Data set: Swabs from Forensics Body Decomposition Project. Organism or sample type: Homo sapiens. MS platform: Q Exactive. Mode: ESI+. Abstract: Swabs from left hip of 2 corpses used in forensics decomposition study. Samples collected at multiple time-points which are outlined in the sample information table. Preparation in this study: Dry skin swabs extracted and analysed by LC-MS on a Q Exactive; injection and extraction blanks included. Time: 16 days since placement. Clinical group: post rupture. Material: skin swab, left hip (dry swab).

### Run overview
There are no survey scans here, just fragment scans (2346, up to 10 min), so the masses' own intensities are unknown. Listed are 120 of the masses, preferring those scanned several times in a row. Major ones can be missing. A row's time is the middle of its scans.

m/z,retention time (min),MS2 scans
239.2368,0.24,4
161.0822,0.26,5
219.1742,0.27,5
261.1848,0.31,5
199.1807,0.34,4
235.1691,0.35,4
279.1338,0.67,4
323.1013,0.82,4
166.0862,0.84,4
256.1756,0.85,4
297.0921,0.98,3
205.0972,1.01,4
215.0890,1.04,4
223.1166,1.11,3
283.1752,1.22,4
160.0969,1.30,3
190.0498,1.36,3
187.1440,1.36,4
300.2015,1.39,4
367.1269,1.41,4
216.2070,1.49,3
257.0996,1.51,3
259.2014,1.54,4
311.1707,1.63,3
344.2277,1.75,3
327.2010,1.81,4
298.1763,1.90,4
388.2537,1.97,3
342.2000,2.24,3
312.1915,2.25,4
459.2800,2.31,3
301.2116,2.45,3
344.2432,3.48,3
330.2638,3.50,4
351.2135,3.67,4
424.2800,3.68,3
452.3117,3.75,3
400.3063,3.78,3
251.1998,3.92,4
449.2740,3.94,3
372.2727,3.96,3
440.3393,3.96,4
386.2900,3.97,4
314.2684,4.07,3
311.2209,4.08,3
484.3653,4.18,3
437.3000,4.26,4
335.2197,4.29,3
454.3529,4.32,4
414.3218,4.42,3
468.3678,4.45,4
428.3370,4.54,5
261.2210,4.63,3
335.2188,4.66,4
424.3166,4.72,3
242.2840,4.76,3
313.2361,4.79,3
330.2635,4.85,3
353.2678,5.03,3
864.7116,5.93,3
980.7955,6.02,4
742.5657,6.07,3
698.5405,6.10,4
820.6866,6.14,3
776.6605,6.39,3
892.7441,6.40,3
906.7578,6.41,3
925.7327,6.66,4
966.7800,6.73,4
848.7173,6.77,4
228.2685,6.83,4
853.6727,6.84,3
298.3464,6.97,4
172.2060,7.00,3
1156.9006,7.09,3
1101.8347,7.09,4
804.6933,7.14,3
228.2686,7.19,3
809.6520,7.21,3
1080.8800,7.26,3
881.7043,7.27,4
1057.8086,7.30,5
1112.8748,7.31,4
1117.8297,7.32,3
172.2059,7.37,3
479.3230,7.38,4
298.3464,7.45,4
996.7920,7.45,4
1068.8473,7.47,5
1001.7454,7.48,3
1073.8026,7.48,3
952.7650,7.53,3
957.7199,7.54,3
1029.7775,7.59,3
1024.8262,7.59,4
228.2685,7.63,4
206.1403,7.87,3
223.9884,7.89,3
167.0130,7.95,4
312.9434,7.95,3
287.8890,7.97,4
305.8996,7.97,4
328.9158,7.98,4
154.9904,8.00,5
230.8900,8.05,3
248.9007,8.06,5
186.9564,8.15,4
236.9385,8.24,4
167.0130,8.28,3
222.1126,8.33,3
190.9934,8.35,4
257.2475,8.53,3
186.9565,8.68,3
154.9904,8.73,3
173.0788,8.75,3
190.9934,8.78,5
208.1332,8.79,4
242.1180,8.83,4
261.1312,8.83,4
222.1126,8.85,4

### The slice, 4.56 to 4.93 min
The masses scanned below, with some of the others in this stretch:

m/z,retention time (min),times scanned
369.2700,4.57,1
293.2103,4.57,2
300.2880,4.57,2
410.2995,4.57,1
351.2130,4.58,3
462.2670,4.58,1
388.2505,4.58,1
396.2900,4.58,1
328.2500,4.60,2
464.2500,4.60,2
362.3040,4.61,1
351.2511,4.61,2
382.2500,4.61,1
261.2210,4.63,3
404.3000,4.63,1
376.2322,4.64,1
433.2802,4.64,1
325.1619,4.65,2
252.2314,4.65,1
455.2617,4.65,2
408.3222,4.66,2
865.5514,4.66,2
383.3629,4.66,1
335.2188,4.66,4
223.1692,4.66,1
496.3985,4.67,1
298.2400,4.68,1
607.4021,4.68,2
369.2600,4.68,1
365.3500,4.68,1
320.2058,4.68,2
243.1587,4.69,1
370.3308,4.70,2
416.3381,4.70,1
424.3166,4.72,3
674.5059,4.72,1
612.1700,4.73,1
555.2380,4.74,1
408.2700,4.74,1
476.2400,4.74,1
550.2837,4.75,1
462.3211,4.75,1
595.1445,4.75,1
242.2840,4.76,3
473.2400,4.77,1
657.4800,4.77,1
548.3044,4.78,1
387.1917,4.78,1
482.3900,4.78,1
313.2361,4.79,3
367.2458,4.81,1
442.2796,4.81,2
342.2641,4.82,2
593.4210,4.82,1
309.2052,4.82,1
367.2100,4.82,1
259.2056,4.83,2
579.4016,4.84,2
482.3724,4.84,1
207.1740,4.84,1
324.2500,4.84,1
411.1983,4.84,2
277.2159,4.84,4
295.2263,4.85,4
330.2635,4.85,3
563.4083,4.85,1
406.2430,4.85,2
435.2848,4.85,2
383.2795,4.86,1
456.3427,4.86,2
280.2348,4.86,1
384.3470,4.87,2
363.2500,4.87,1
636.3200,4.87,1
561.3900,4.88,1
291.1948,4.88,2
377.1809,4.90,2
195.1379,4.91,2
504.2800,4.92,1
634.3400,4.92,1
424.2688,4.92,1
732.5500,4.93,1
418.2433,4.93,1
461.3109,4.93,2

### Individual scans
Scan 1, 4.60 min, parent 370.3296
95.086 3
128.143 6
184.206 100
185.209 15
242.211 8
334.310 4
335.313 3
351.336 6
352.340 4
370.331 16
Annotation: The ion is C22H44NO3+.
Peak formulas, by exact mass: m/z 128.143 C8H18N+; m/z 184.206 C12H26N+ (C10H18O3 lost); m/z 242.211 C14H28NO2+ (C8H16O lost); m/z 334.310 C22H40NO+ (2 H2O lost); m/z 370.331 C22H44NO3+ (precursor)

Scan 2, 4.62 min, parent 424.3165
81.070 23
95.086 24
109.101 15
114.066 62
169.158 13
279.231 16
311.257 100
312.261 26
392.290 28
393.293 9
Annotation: Mass differences fit CH4O to 392.290. Fragments with one fitting formula: 109.101 C8H13+, 95.086 C7H11+, 81.070 C6H9+. Tentative formulas, best first: C23H42N3O4+ 0.41. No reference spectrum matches.

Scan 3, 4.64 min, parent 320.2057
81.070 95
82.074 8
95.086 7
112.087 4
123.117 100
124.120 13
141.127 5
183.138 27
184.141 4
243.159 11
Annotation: C15H30NO6+; most likely C15H26O6 as [M+NH4]+. No structure assigned.
Chance of each structure for C15H26O6 [M+NH4]+: 2,2-bis(acetyloxymethyl)heptyl acetate, CCCCCC(COC(C)=O)(COC(C)=O)COC(C)=O, p=0.32; (6,7-diacetyloxy-5-ethylheptyl) acetate, CCC(CCCCOC(C)=O)C(COC(C)=O)OC(C)=O, p=0.04; CCCCCCC(OC(C)=O)C(COC(C)=O)OC(C)=O (in silico), p=0.04; none of these, p=0.60
Peak formulas, by exact mass: m/z 81.070 C6H9+; m/z 95.086 C7H11+; m/z 123.117 C9H15+ (C6H15NO6 lost); m/z 141.127 C9H17O+ (C6H13NO5 lost); m/z 183.138 C11H19O2+ (C4H11NO4 lost); m/z 243.159 C13H23O4+ (C2H7NO2 lost)

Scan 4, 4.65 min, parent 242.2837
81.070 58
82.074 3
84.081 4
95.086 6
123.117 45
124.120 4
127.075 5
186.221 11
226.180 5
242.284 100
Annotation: The ion is C16H36N+.

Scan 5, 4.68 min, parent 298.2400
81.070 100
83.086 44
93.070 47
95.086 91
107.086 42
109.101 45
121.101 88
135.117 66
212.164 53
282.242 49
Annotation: Fragments with one fitting formula: 95.086 C7H11+, 93.070 C7H9+, 83.086 C6H11+, 81.070 C6H9+. No confident formula. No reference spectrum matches.

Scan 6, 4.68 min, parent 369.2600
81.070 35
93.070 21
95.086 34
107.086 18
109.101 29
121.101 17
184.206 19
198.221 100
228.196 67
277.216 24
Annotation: Fragments with one fitting formula: 121.101 C9H13+, 109.101 C8H13+, 107.086 C8H11+, 95.086 C7H11+, 93.070 C7H9+, 81.070 C6H9+. No confident formula. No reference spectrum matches.

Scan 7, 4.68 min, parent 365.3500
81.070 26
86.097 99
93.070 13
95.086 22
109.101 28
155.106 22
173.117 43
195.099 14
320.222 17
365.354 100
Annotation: Fragments with one fitting formula: 109.101 C8H13+, 95.086 C7H11+, 93.070 C7H9+, 86.097 C5H12N+, 81.070 C6H9+. No confident formula. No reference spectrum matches.

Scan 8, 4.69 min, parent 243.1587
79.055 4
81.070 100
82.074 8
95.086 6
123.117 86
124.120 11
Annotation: C13H23O4+; most likely C13H22O4 as [M+H]+. No structure assigned.
Peak formulas, by exact mass: m/z 79.055 C6H7+ (C7H16O4 lost); m/z 81.070 C6H9+ (C7H14O4 lost); m/z 95.086 C7H11+ (C6H12O4 lost); m/z 123.117 C9H15+ (C4H8O4 lost)

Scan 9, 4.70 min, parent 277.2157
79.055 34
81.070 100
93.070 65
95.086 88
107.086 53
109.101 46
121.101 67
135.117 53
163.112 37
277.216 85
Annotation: The ion is C18H29O2+.
Peak formulas, by exact mass: m/z 79.055 C6H7+ (C12H22O2 lost); m/z 81.070 C6H9+ (C12H20O2 lost); m/z 93.070 C7H9+ (C11H20O2 lost); m/z 95.086 C7H11+ (C11H18O2 lost); m/z 107.086 C8H11+ (C10H18O2 lost); m/z 109.101 C8H13+ (C10H16O2 lost); m/z 121.101 C9H13+ (C9H16O2 lost); m/z 135.117 C10H15+ (C8H14O2 lost); m/z 163.112 C11H15O+ (C7H14O lost); m/z 277.216 C18H29O2+ (precursor)

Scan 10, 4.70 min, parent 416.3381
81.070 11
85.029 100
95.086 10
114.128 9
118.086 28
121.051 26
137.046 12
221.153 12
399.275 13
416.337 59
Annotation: Lipid: CAR 16:0;O (C23H45NO5, [M+H]+).
Peak formulas, by exact mass: m/z 81.070 C6H9+; m/z 85.029 C4H5O2+; m/z 95.086 C7H11+; m/z 114.128 C7H16N+; m/z 118.086 C5H12NO2+; m/z 221.153 C14H21O2+; m/z 416.337 C23H46NO5+ (precursor)

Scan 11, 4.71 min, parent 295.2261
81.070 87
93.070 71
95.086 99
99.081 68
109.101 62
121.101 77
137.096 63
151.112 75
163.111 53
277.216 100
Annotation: The ion is C18H31O3+.
Peak formulas, by exact mass: m/z 81.070 C6H9+; m/z 93.070 C7H9+; m/z 95.086 C7H11+; m/z 99.081 C6H11O+ (C12H20O2 lost); m/z 109.101 C8H13+ (C10H18O3 lost); m/z 121.101 C9H13+ (C9H18O3 lost); m/z 137.096 C9H13O+ (C9H18O2 lost); m/z 151.112 C10H15O+ (C8H16O2 lost); m/z 163.111 C11H15O+ (C7H16O2 lost); m/z 277.216 C18H29O2+ (H2O lost)

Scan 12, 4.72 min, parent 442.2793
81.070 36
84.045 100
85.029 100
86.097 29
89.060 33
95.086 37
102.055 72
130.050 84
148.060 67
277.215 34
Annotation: The ion is C23H40NO7+. Class: Carboxylic acids and derivatives.
Peak formulas, by exact mass: m/z 81.070 C6H9+; m/z 84.045 C4H6NO+; m/z 85.029 C4H5O2+; m/z 86.097 C5H12N+; m/z 89.060 C4H9O2+; m/z 95.086 C7H11+; m/z 102.055 C4H8NO2+; m/z 130.050 C5H8NO3+; m/z 148.060 C5H10NO4+

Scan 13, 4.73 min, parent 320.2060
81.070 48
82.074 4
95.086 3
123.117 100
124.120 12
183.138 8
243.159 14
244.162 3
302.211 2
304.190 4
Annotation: C15H30NO6+; most likely C15H26O6 as [M+NH4]+. No structure assigned.
Chance of each structure for C15H26O6 [M+NH4]+: 2,2-bis(acetyloxymethyl)heptyl acetate, CCCCCC(COC(C)=O)(COC(C)=O)COC(C)=O, p=0.32; (6,7-diacetyloxy-5-ethylheptyl) acetate, CCC(CCCCOC(C)=O)C(COC(C)=O)OC(C)=O, p=0.04; CCCCCCC(OC(C)=O)C(COC(C)=O)OC(C)=O (in silico), p=0.04; none of these, p=0.60
Peak formulas, by exact mass: m/z 81.070 C6H9+; m/z 123.117 C9H15+ (C6H15NO6 lost); m/z 183.138 C11H19O2+ (C4H11NO4 lost); m/z 243.159 C13H23O4+ (C2H7NO2 lost)

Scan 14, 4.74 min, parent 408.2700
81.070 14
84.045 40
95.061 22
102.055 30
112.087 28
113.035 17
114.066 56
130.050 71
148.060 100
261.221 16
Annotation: Fragments with one fitting formula: 130.050 C5H8NO3+, 113.035 C4H5N2O2+, 102.055 C4H8NO2+, 95.061 C5H7N2+, 84.045 C4H6NO+, 81.070 C6H9+. No confident formula. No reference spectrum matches.

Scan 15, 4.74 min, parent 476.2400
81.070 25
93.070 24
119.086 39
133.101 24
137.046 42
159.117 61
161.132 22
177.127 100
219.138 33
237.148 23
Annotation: Fragments with one fitting formula: 161.132 C12H17+, 159.117 C12H15+, 133.101 C10H13+, 119.086 C9H11+, 93.070 C7H9+, 81.070 C6H9+. No confident formula. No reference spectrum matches.

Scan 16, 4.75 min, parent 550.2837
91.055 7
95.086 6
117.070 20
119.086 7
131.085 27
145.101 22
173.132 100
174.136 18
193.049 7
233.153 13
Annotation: C25H44NO12+; most likely C25H40O12 as [M+NH4]+. No structure assigned. This scan alone may not settle the call.
Peak formulas, by exact mass: m/z 91.055 C7H7+; m/z 95.086 C7H11+; m/z 117.070 C9H9+; m/z 119.086 C9H11+; m/z 131.085 C10H11+; m/z 145.101 C11H13+; m/z 173.132 C13H17+; m/z 193.049 C10H9O4+; m/z 233.153 C15H21O2+

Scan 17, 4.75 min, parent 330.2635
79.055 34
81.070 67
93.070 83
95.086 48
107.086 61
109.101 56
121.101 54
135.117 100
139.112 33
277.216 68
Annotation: C18H36NO4+; most likely C18H32O4 as [M+NH4]+. No structure assigned.
Peak formulas, by exact mass: m/z 79.055 C6H7+; m/z 81.070 C6H9+; m/z 93.070 C7H9+; m/z 95.086 C7H11+; m/z 107.086 C8H11+; m/z 109.101 C8H13+; m/z 121.101 C9H13+; m/z 135.117 C10H15+; m/z 139.112 C9H15O+ (C9H21NO3 lost); m/z 277.216 C18H29O2+ (2 H2O + NH3 lost)

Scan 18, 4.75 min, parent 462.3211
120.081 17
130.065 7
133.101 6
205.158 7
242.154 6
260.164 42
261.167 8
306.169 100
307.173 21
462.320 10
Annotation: Best ion formula, uncertain: C27H44NO5+. This scan alone may not settle the call.
Peak formulas, by exact mass: m/z 120.081 C8H10N+; m/z 130.065 C9H8N+; m/z 133.101 C10H13+; m/z 205.158 C14H21O+; m/z 242.154 C16H20NO+; m/z 260.164 C16H22NO2+; m/z 306.169 C17H24NO4+ (C10H20O lost); m/z 462.320 C27H44NO5+ (precursor)

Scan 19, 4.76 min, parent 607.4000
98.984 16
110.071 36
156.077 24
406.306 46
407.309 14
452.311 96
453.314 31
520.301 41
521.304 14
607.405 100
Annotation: Fragments with one fitting formula: 156.077 C6H10N3O2+. No confident formula. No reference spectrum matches.

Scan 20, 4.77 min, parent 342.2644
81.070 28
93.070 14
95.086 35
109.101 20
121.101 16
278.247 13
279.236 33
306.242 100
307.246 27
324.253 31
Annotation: The ion is C19H36NO4+.
Peak formulas, by exact mass: m/z 81.070 C6H9+; m/z 93.070 C7H9+; m/z 95.086 C7H11+; m/z 109.101 C8H13+; m/z 121.101 C9H13+; m/z 278.247 C18H32NO+ (CH2O2 + H2O lost); m/z 306.242 C19H32NO2+ (2 H2O lost); m/z 324.253 C19H34NO3+ (H2O lost)

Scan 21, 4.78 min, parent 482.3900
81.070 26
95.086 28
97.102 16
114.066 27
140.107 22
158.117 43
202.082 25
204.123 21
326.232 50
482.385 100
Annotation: Fragments with one fitting formula: 97.102 C7H13+, 95.086 C7H11+, 81.070 C6H9+. No confident formula. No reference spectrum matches.

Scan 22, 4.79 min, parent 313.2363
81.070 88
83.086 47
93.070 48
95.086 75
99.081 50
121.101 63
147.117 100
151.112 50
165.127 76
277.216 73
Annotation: Appears at about the same time as scan 17, and the two masses fit one molecule, C18H32O4, as [M+NH4]+ there and [M+H]+ here. So this ion is probably C18H33O4+.
Peak formulas, by exact mass: m/z 81.070 C6H9+; m/z 83.086 C6H11+; m/z 93.070 C7H9+; m/z 95.086 C7H11+; m/z 99.081 C6H11O+; m/z 121.101 C9H13+ (C9H20O4 lost); m/z 147.117 C11H15+; m/z 151.112 C10H15O+ (C8H18O3 lost); m/z 165.127 C11H17O+ (C7H16O3 lost); m/z 277.216 C18H29O2+ (2 H2O lost)

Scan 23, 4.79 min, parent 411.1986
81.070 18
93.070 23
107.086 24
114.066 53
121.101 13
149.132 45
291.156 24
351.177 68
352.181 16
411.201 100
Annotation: C19H32NaO8+; most likely C19H32O8 as [M+Na]+. No structure assigned. Class: Carboxylic acids and derivatives.
Peak formulas, by exact mass: m/z 81.070 C6H9+; m/z 93.070 C7H9+; m/z 107.086 C8H11+; m/z 121.101 C9H13+; m/z 149.132 C11H17+; m/z 291.156 C15H24NaO4+ (C4H8O4 lost); m/z 351.177 C17H28NaO6+ (C2H4O2 lost); m/z 411.201 C19H32NaO8+ (precursor)

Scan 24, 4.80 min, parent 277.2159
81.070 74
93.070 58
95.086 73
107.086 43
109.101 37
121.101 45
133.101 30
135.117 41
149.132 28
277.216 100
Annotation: The ion is C18H29O2+.
Peak formulas, by exact mass: m/z 81.070 C6H9+ (C12H20O2 lost); m/z 93.070 C7H9+ (C11H20O2 lost); m/z 95.086 C7H11+ (C11H18O2 lost); m/z 107.086 C8H11+ (C10H18O2 lost); m/z 109.101 C8H13+ (C10H16O2 lost); m/z 121.101 C9H13+ (C9H16O2 lost); m/z 133.101 C10H13+ (C8H16O2 lost); m/z 135.117 C10H15+ (C8H14O2 lost); m/z 149.132 C11H17+ (C7H12O2 lost); m/z 277.216 C18H29O2+ (precursor)

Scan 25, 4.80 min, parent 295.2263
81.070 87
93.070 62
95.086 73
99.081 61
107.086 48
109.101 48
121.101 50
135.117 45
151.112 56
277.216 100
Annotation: The ion is C18H31O3+.
Peak formulas, by exact mass: m/z 81.070 C6H9+; m/z 93.070 C7H9+; m/z 95.086 C7H11+; m/z 99.081 C6H11O+ (C12H20O2 lost); m/z 107.086 C8H11+ (C10H20O3 lost); m/z 109.101 C8H13+ (C10H18O3 lost); m/z 121.101 C9H13+ (C9H18O3 lost); m/z 135.117 C10H15+ (C8H16O3 lost); m/z 151.112 C10H15O+ (C8H16O2 lost); m/z 277.216 C18H29O2+ (H2O lost)

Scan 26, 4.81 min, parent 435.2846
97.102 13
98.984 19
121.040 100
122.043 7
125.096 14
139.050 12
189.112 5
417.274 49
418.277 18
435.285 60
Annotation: Mass differences fit H2O to 417.274. Fragments with one fitting formula: 139.050 C6H7N2O2+, 97.102 C7H13+. No confident formula. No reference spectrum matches.

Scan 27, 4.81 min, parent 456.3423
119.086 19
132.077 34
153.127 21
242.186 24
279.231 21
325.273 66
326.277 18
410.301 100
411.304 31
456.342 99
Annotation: Mass differences fit C2H6O to 410.301. Fragments with one fitting formula: 119.086 C9H11+. Tentative formulas, best first: C24H46N3O5+ 0.39. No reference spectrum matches.

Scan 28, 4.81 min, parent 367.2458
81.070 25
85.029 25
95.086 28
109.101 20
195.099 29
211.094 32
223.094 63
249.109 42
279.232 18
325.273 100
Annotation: Fragments with one fitting formula: 109.101 C8H13+, 95.086 C7H11+, 85.029 C4H5O2+, 81.070 C6H9+. No confident formula. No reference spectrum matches.

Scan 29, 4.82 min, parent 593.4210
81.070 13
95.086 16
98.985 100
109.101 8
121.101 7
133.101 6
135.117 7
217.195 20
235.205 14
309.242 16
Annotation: Fragments with one fitting formula: 135.117 C10H15+, 133.101 C10H13+, 121.101 C9H13+, 109.101 C8H13+, 95.086 C7H11+, 81.070 C6H9+. No confident formula. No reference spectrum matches.

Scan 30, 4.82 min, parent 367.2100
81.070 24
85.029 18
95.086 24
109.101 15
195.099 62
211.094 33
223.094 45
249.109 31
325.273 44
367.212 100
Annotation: Fragments with one fitting formula: 109.101 C8H13+, 95.086 C7H11+, 85.029 C4H5O2+, 81.070 C6H9+. No confident formula. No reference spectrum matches.

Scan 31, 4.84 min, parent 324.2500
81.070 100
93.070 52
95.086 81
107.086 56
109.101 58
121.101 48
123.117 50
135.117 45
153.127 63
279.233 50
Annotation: Fragments with one fitting formula: 123.117 C9H15+, 121.101 C9H13+, 109.101 C8H13+, 107.086 C8H11+, 95.086 C7H11+, 93.070 C7H9+, 81.070 C6H9+. No confident formula. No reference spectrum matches.

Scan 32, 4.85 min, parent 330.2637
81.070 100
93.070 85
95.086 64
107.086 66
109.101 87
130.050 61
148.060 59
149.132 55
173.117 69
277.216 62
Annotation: The ion is C18H36NO4+.
Peak formulas, by exact mass: m/z 81.070 C6H9+; m/z 93.070 C7H9+; m/z 95.086 C7H11+; m/z 107.086 C8H11+; m/z 109.101 C8H13+; m/z 149.132 C11H17+; m/z 173.117 C9H17O3+ (C9H19NO lost); m/z 277.216 C18H29O2+ (2 H2O + NH3 lost)

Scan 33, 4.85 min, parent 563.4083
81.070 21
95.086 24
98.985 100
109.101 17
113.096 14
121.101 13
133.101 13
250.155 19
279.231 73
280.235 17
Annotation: Fragments with one fitting formula: 133.101 C10H13+, 121.101 C9H13+, 109.101 C8H13+, 95.086 C7H11+, 81.070 C6H9+. No confident formula. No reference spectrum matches.

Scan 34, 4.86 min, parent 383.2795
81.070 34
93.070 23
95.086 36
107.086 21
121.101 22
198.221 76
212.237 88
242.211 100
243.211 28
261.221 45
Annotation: Fragments with one fitting formula: 121.101 C9H13+, 107.086 C8H11+, 95.086 C7H11+, 93.070 C7H9+, 81.070 C6H9+. Tentative formulas, best first: C23H35N4O+ 0.21. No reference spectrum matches.

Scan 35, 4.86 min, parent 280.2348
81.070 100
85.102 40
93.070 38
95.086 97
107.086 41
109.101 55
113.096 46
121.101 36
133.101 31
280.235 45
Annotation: The ion is C18H31O2+. The selected precursor is its M+1 isotope peak.

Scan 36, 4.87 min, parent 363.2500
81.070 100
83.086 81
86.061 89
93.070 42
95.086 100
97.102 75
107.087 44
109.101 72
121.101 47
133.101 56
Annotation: Best ion formula, uncertain: C22H35O4+. This scan alone may not settle the call.
Peak formulas, by exact mass: m/z 81.070 C6H9+; m/z 83.086 C6H11+; m/z 93.070 C7H9+; m/z 95.086 C7H11+; m/z 97.102 C7H13+; m/z 109.101 C8H13+; m/z 121.101 C9H13+; m/z 133.101 C10H13+

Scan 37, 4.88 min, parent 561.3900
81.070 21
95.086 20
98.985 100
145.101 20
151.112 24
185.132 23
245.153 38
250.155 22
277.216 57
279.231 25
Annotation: Fragments with one fitting formula: 145.101 C11H13+, 95.086 C7H11+, 81.070 C6H9+. No confident formula. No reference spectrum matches.

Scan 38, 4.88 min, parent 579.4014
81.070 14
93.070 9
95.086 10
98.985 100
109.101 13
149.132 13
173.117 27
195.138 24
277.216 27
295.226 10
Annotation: Fragments with one fitting formula: 149.132 C11H17+, 109.101 C8H13+, 95.086 C7H11+, 93.070 C7H9+, 81.070 C6H9+. Tentative formulas, best first: C30H60O8P+ 0.48. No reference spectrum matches.

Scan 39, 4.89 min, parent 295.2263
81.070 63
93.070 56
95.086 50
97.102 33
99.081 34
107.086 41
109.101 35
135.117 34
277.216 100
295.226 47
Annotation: The ion is C18H31O3+.
Peak formulas, by exact mass: m/z 81.070 C6H9+; m/z 93.070 C7H9+; m/z 95.086 C7H11+; m/z 97.102 C7H13+ (C11H18O3 lost); m/z 99.081 C6H11O+ (C12H20O2 lost); m/z 107.086 C8H11+ (C10H20O3 lost); m/z 109.101 C8H13+ (C10H18O3 lost); m/z 135.117 C10H15+ (C8H16O3 lost); m/z 277.216 C18H29O2+ (H2O lost); m/z 295.226 C18H31O3+ (precursor)

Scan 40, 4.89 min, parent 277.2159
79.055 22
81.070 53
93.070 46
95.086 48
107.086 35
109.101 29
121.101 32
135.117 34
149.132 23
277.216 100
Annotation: The ion is C18H29O2+.
Peak formulas, by exact mass: m/z 79.055 C6H7+ (C12H22O2 lost); m/z 81.070 C6H9+ (C12H20O2 lost); m/z 93.070 C7H9+ (C11H20O2 lost); m/z 95.086 C7H11+ (C11H18O2 lost); m/z 107.086 C8H11+ (C10H18O2 lost); m/z 109.101 C8H13+ (C10H16O2 lost); m/z 121.101 C9H13+ (C9H16O2 lost); m/z 135.117 C10H15+ (C8H14O2 lost); m/z 149.132 C11H17+ (C7H12O2 lost); m/z 277.216 C18H29O2+ (precursor)

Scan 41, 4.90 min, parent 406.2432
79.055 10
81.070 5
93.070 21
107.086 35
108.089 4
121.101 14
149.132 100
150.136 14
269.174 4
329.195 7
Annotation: Comes out with scan 23, and the two masses fit one molecule, C19H32O8, as [M+Na]+ there and [M+NH4]+ here. So this ion is probably C19H36NO8+.
Peak formulas, by exact mass: m/z 79.055 C6H7+; m/z 81.070 C6H9+; m/z 93.070 C7H9+; m/z 107.086 C8H11+; m/z 121.101 C9H13+; m/z 149.132 C11H17+; m/z 329.195 C17H29O6+ (C2H7NO2 lost)

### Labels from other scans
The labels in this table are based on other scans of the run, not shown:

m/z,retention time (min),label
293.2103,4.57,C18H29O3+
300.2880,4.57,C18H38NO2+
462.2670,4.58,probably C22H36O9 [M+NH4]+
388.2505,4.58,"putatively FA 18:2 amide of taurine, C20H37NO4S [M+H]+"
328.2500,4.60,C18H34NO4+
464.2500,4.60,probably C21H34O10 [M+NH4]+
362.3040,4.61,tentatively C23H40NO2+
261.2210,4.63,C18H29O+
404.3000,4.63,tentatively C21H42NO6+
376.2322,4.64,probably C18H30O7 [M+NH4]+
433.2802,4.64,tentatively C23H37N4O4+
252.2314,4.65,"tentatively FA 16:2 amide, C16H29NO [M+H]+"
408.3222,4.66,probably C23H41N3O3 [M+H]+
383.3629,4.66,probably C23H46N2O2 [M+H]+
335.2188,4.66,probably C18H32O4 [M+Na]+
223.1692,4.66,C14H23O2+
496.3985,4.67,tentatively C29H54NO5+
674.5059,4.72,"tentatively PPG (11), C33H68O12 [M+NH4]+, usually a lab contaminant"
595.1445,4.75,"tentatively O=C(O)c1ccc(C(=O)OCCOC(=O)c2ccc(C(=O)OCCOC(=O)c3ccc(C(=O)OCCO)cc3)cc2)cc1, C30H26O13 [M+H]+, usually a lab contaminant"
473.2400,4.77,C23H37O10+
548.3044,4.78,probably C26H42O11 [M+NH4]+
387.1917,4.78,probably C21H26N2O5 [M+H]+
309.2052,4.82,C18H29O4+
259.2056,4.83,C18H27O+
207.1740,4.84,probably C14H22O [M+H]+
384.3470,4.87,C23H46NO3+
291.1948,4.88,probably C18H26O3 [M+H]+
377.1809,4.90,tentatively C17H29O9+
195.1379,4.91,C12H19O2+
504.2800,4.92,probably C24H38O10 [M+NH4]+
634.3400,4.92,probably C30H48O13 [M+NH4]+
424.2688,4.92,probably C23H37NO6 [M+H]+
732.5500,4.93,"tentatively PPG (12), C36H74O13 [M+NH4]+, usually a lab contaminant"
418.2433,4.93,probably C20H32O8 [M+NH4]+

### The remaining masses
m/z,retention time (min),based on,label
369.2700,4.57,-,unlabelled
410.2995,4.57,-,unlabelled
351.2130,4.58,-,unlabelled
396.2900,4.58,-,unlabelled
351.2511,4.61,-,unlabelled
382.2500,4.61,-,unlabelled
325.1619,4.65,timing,probably [M+Na]+ of the molecule that gives 320.2058 (C15H26O6)
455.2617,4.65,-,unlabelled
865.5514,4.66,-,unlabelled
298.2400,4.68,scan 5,unlabelled
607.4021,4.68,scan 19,unlabelled
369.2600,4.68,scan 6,unlabelled
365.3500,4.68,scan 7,unlabelled
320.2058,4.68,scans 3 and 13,probably C15H26O6 [M+NH4]+
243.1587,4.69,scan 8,probably C13H22O4 [M+H]+
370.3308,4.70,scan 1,C22H44NO3+
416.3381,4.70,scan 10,"CAR 16:0;O, C23H45NO5 [M+H]+"
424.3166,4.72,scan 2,unlabelled
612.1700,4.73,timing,"probably [M+NH4]+ of the molecule that gives 595.1445 (C30H26O13), usually a lab contaminant"
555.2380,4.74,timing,probably [M+Na]+ of the molecule that gives 550.2837 (C25H40O12)
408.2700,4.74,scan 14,unlabelled
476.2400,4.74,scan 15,unlabelled
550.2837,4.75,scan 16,probably C25H40O12 [M+NH4]+
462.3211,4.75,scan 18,tentatively C27H44NO5+
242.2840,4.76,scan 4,probably C16H36N+
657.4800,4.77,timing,"probably [M+H]+ of the molecule that gives 674.5059 (tentatively PPG (11)), usually a lab contaminant"
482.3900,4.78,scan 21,unlabelled
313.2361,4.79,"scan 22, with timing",probably [M+H]+ of the molecule that gives 330.2635 (C18H32O4)
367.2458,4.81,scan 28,unlabelled
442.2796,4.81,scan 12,C23H40NO7+
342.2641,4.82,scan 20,C19H36NO4+
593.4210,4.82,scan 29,unlabelled
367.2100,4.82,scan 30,unlabelled
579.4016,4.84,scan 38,unlabelled
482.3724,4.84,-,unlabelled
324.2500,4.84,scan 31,unlabelled
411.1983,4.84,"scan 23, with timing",probably [M+Na]+ of the molecule that gives 406.2430 (C19H32O8)
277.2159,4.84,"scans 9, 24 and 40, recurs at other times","C18H29O2+ (perhaps background, or a peak's tail)"
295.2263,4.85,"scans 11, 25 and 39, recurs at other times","C18H31O3+ (perhaps background, or a peak's tail)"
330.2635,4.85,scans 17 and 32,probably C18H32O4 [M+NH4]+
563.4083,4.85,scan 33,unlabelled
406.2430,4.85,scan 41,probably C19H32O8 [M+NH4]+
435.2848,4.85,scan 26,unlabelled
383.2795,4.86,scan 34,unlabelled
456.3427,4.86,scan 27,unlabelled
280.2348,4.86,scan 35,perhaps an isotope peak of C18H31O2+
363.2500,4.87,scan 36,tentatively C22H35O4+
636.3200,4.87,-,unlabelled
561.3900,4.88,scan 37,unlabelled
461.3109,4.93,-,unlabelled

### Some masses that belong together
- At 4.68 min, 2 masses probably come from one molecule, C15H26O6: 320.2058 [M+NH4]+ and 325.1619 [M+Na]+.
- At 4.72 min, 2 masses probably come from one molecule, tentatively PPG (11) (C33H68O12), usually a lab contaminant: 674.5059 [M+NH4]+ and 657.4800 [M+H]+.
- At 4.75 min, 2 masses probably come from one molecule, C25H40O12: 550.2837 [M+NH4]+ and 555.2380 [M+Na]+.
- At 4.75 min, 2 masses probably come from one molecule, tentatively O=C(O)c1ccc(C(=O)OCCOC(=O)c2ccc(C(=O)OCCOC(=O)c3ccc(C(=O)OCCO)cc3)cc2)cc1 (C30H26O13), usually a lab contaminant: 595.1445 [M+H]+ and 612.1700 [M+NH4]+.
- At 4.85 min, 2 masses probably come from one molecule, C18H32O4: 330.2635 [M+NH4]+ and 313.2361 [M+H]+.
- At 4.85 min, 2 masses probably come from one molecule, C19H32O8: 406.2430 [M+NH4]+ and 411.1983 [M+Na]+.